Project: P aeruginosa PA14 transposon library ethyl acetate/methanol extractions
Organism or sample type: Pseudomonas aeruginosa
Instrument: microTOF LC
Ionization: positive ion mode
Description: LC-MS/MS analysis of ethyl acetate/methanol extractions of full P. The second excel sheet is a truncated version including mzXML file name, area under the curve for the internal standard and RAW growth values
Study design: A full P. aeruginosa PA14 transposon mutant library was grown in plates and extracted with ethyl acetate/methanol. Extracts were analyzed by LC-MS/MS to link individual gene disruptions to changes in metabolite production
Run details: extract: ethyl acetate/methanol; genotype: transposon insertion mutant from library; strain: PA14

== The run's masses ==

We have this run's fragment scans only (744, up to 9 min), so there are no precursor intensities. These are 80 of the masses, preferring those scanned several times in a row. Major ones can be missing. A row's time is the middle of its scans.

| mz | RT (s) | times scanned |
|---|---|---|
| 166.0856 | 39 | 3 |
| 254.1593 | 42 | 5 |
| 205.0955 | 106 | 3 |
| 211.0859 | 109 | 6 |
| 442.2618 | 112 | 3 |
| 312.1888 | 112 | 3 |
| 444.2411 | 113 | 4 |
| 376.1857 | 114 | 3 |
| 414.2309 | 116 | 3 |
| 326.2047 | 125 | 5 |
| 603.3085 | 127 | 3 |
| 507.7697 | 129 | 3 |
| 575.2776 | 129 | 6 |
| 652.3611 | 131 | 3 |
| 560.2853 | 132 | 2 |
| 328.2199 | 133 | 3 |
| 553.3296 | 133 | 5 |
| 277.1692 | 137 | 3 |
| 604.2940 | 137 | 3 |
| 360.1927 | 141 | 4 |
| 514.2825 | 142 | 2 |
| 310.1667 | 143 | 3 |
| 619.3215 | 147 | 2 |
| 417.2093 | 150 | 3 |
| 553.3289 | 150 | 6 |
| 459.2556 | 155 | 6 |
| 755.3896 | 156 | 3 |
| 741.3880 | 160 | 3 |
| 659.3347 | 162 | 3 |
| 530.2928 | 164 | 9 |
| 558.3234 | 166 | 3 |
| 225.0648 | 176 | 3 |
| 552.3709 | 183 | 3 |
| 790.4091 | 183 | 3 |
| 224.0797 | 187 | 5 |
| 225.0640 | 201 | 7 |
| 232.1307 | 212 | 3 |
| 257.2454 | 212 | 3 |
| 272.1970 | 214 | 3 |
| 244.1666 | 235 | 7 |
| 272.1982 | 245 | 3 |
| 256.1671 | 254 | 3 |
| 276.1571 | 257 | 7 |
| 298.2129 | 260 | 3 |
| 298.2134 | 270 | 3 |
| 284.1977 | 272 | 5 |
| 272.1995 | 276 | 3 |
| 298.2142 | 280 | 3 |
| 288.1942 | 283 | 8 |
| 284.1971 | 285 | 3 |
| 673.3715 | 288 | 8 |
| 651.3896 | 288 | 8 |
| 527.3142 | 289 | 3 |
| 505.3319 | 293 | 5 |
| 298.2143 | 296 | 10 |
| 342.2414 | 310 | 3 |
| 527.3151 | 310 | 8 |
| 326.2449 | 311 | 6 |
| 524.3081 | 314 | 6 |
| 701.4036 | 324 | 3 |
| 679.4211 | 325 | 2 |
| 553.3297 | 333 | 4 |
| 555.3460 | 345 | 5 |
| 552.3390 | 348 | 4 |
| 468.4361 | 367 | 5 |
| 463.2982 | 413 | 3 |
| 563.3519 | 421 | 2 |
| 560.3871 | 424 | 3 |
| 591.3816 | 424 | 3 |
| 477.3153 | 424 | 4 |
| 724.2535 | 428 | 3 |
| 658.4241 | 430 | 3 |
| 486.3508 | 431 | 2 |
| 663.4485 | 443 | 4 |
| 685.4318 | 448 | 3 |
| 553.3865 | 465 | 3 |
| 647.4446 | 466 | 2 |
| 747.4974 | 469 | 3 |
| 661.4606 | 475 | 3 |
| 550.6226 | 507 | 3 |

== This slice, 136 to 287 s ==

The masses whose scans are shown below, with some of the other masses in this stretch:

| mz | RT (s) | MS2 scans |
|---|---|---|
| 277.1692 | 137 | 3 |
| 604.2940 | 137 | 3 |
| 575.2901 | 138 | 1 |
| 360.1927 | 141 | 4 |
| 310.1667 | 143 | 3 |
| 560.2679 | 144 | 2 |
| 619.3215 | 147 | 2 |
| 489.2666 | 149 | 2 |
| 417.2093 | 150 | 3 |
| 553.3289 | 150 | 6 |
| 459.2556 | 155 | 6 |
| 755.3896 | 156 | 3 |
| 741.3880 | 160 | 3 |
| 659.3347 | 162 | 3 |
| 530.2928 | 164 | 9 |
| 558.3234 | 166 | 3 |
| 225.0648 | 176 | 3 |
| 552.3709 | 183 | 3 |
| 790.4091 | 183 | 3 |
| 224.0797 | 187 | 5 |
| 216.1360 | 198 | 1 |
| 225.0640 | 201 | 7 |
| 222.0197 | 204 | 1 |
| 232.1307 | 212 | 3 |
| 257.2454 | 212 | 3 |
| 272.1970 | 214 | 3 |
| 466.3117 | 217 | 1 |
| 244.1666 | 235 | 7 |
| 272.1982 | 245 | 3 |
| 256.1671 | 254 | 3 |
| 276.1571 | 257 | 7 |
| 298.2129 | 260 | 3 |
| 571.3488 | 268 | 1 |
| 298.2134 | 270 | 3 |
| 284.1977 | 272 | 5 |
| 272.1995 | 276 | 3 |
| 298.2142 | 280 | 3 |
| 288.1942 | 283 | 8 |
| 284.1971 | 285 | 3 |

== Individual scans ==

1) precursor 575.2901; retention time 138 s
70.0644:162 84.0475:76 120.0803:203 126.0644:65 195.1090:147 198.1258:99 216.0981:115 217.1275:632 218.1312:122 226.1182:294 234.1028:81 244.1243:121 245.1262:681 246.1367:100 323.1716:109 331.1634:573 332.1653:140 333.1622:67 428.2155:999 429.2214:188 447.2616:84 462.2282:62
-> [M+H]+ of C27H38N6O8; a weak lead is NC(=O)CCC(NC(=O)C1CCCN1C(=O)C1CCCN1C(=O)C(N)Cc1ccccc1)C(=O)NC(CO)C(=O)O or something close to it. This scan alone may not settle the call. (p = 0.58)

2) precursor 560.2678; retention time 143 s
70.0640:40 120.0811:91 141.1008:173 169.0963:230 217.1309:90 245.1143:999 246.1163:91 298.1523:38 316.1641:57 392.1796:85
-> Assigned product ions: 169.0963 C8H13N2O2+, 120.0811 C8H10N+. Likely CC(N)C(=O)N1CCCC1C(=O)NC(Cc1ccccc1)C(=O)N1CCCC1C(=O)NC(CCC(=O)O)C(=O)O or a close isomer (C27H37N5O8, [M+H]+). (p = 0.78) Likely class: Polypeptides.

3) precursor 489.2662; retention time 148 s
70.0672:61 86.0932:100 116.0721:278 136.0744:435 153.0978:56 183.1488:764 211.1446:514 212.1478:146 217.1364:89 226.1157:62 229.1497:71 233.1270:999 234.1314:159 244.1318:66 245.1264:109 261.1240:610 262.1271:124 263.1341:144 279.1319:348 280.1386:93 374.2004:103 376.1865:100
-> [M+H]+ of C25H36N4O6; a weak lead is CC(C)CC(N)C(=O)N1CCCC1C(=O)NC(Cc1ccc(O)cc1)C(=O)N1CCCC1C(=O)O or something close to it. (p = 0.52).
Candidates for C25H36N4O6 [M+H]+, with the chance of each: CC(C)CC(N)C(=O)N1CCCC1C(=O)NC(Cc1ccc(O)cc1)C(=O)N1CCCC1C(=O)O (34%) | CCC(C)C(N)C(=O)N1CCCC1C(=O)NC(Cc1ccc(O)cc1)C(=O)N1CCCC1C(=O)O (in silico) (6%) | other (60%)

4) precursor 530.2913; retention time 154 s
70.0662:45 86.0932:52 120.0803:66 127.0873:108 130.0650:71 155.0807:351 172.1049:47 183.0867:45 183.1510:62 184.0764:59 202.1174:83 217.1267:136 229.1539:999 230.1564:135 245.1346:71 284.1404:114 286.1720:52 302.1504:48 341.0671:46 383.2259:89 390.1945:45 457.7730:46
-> Ion formula probably C22H40N7O8+. The call may need more than this one scan. (p = 0.68)

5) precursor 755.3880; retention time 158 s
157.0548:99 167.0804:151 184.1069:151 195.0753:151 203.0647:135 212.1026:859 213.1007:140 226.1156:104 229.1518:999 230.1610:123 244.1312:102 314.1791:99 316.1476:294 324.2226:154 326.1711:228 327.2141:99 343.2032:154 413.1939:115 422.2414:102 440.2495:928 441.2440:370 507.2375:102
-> C33H55N8O12+; most likely C33H54N8O12 as [M+H]+. No structure assigned. This scan alone may not settle the call. (p = 0.81)

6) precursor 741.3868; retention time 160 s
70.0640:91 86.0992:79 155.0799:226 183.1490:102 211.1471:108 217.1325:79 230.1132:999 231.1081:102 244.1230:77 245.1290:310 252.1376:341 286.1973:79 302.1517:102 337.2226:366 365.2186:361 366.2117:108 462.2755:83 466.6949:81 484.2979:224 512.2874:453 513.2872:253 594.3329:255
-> Ion formula probably C37H53N6O10+. This ion alone may not settle the call. (p = 0.55)

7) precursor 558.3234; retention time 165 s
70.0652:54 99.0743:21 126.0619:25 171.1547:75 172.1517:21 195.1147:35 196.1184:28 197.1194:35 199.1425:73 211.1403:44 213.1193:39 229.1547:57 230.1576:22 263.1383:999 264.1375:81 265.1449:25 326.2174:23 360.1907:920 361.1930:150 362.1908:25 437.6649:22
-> Likely CC(C)C(N)C(=O)NC(C(=O)N1CCCC1C(=O)N1CCCC1C(=O)NC(Cc1ccccc1)C(=O)O)C(C)C or a close isomer (C29H43N5O6, [M+H]+). (p = 0.76) Likely class: Polypeptides.

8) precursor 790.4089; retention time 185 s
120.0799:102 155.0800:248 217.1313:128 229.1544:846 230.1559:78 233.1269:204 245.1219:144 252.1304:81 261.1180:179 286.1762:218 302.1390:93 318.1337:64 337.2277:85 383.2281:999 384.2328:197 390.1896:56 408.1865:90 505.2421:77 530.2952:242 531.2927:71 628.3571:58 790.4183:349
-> [M+H]+ of C41H55N7O9; a weak lead is CCC(C)C(NC(=O)C1CCCN1C(=O)CNC(=O)C1CCCN1C(=O)C(Cc1ccccc1)NC(=O)C1CCCN1C(=O)C(N)Cc1ccc(O)cc1)C(=O)O or something close to it. (p = 0.60)

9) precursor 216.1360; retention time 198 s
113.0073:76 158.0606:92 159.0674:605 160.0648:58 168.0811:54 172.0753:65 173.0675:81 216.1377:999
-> C14H18NO+; most likely C14H17NO as [M+H]+. No structure assigned. (p = 0.79).
Candidates for C14H17NO [M+H]+, with the chance of each: Pseudane V, CCCCCc1cc(=O)c2ccccc2[nH]1 (10%) | other (90%)

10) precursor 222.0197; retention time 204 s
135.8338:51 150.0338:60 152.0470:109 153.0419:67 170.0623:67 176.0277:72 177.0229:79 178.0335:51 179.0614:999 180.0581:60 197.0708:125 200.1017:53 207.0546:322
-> Reads as metal adduct ion. This scan alone may not settle the call. (p = 0.53)

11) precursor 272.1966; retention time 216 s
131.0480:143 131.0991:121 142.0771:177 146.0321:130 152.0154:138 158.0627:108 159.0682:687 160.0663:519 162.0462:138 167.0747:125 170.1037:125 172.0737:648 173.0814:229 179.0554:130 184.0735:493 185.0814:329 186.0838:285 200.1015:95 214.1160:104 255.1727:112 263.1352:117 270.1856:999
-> Probably not a sample metabolite as such: magnesium adduct ion, MgC13H27N3Na+. This scan alone may not settle the call. (p = 0.67)

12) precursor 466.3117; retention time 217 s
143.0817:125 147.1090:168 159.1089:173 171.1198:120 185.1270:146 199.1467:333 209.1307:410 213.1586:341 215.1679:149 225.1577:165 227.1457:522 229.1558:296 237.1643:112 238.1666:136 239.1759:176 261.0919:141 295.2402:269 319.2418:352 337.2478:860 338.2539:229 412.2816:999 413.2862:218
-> Losses from the precursor: 3 H2O to 412.2816. Likely glycocholic acid, CC(CCC(=O)NCC(=O)O)C1CCC2C3C(O)CC4CC(O)CCC4(C)C3CC(O)C12C or a close isomer (C26H43NO6, [M+H]+). (p = 0.75)

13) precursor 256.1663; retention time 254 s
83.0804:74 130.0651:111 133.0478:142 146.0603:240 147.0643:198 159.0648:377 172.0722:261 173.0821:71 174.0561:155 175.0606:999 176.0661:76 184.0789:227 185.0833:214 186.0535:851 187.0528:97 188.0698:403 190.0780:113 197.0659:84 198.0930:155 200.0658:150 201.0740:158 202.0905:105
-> Probably not a sample metabolite as such: calcium adduct ion, CaC13H28O2+. (p = 0.89)

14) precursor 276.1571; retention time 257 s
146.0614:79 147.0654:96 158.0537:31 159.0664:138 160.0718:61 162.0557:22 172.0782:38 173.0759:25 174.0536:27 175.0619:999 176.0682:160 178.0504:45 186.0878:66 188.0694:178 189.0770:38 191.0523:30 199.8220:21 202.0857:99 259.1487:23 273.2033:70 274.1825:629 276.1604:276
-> C16H22NO3+; most likely C16H21NO3 as [M+H]+. No structure assigned. (p = 0.88). Likely class: Quinolines and derivatives.
Candidates, with the chance of each: 2-heptyl-1,3-dihydroxyquinolin-4-one, CCCCCCCc1c(O)c(=O)c2ccccc2n1O as [M+H]+ (14%) | 1-hydroxy-2-(7-hydroxyheptyl)quinolin-1-ium-4-ol, OCCCCCCCc1cc(O)c2ccccc2[n+]1O as [M+H]+ (11%) | 3-hydroxy-2-(7-hydroxyheptyl)-1H-quinolin-4-one, OCCCCCCCc1nc2ccccc2c(O)c1O as [M+H]+ (in silico) (11%) | other (64%)

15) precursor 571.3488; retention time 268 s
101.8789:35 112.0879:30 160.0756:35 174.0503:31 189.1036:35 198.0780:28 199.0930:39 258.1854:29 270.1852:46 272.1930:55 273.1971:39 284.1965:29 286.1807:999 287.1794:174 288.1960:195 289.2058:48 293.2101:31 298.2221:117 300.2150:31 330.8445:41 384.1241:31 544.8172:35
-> Ion formula probably C36H47N2O4+. This ion alone may not settle the call. (p = 0.63)

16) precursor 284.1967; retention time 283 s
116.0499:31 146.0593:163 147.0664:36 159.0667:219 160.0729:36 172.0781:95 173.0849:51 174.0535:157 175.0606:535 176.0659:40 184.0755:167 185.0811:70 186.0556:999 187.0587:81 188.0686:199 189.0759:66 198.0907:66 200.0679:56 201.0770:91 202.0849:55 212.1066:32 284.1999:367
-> Probably not a sample metabolite as such: calcium adduct ion, CaC13H30N3O+. (p = 0.91)

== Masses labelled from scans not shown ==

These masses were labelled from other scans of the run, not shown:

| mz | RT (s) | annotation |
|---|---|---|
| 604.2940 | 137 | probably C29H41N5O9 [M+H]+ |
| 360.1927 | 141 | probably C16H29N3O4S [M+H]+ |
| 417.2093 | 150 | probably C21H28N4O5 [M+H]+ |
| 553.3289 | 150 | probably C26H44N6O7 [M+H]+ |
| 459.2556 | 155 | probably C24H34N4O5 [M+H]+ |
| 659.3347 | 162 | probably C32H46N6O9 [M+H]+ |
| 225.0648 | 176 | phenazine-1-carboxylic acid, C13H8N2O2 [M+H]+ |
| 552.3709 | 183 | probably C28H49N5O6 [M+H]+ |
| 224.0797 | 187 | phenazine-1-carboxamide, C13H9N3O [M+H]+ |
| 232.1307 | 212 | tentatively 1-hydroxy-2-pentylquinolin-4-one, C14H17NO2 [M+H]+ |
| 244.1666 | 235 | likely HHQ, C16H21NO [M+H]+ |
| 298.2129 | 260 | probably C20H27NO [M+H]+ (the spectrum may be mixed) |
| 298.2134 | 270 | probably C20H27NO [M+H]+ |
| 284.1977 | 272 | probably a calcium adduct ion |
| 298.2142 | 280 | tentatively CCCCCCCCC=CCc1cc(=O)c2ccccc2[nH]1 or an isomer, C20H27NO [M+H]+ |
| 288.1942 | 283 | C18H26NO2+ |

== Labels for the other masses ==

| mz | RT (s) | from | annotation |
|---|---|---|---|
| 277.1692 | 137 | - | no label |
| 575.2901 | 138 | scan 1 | tentatively NC(=O)CCC(NC(=O)C1CCCN1C(=O)C1CCCN1C(=O)C(N)Cc1ccccc1)C(=O)NC(CO)C(=O)O or an isomer, C27H38N6O8 [M+H]+ |
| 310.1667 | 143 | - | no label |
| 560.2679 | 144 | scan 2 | likely CC(N)C(=O)N1CCCC1C(=O)NC(Cc1ccccc1)C(=O)N1CCCC1C(=O)NC(CCC(=O)O)C(=O)O or an isomer, C27H37N5O8 [M+H]+ |
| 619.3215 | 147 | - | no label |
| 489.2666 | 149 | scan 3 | tentatively CC(C)CC(N)C(=O)N1CCCC1C(=O)NC(Cc1ccc(O)cc1)C(=O)N1CCCC1C(=O)O or an isomer, C25H36N4O6 [M+H]+ |
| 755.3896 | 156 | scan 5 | probably C33H54N8O12 [M+H]+ |
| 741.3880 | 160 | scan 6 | tentatively C37H53N6O10+ |
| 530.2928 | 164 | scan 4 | tentatively C22H40N7O8+ |
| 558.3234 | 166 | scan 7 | likely CC(C)C(N)C(=O)NC(C(=O)N1CCCC1C(=O)N1CCCC1C(=O)NC(Cc1ccccc1)C(=O)O)C(C)C or an isomer, C29H43N5O6 [M+H]+ |
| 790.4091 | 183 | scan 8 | tentatively CCC(C)C(NC(=O)C1CCCN1C(=O)CNC(=O)C1CCCN1C(=O)C(Cc1ccccc1)NC(=O)C1CCCN1C(=O)C(N)Cc1ccc(O)cc1)C(=O)O or an isomer, C41H55N7O9 [M+H]+ |
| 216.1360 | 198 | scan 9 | probably C14H17NO [M+H]+ |
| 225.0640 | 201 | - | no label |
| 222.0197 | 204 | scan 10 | probably a metal adduct ion |
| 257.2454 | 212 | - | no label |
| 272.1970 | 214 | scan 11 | probably a magnesium adduct ion |
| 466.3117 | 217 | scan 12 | likely glycocholic acid or an isomer, C26H43NO6 [M+H]+ |
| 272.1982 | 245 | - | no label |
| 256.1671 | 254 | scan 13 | probably a calcium adduct ion |
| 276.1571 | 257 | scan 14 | probably C16H21NO3 [M+H]+ |
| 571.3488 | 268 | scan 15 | tentatively C36H47N2O4+ |
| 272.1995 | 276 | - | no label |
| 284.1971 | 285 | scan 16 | probably a calcium adduct ion |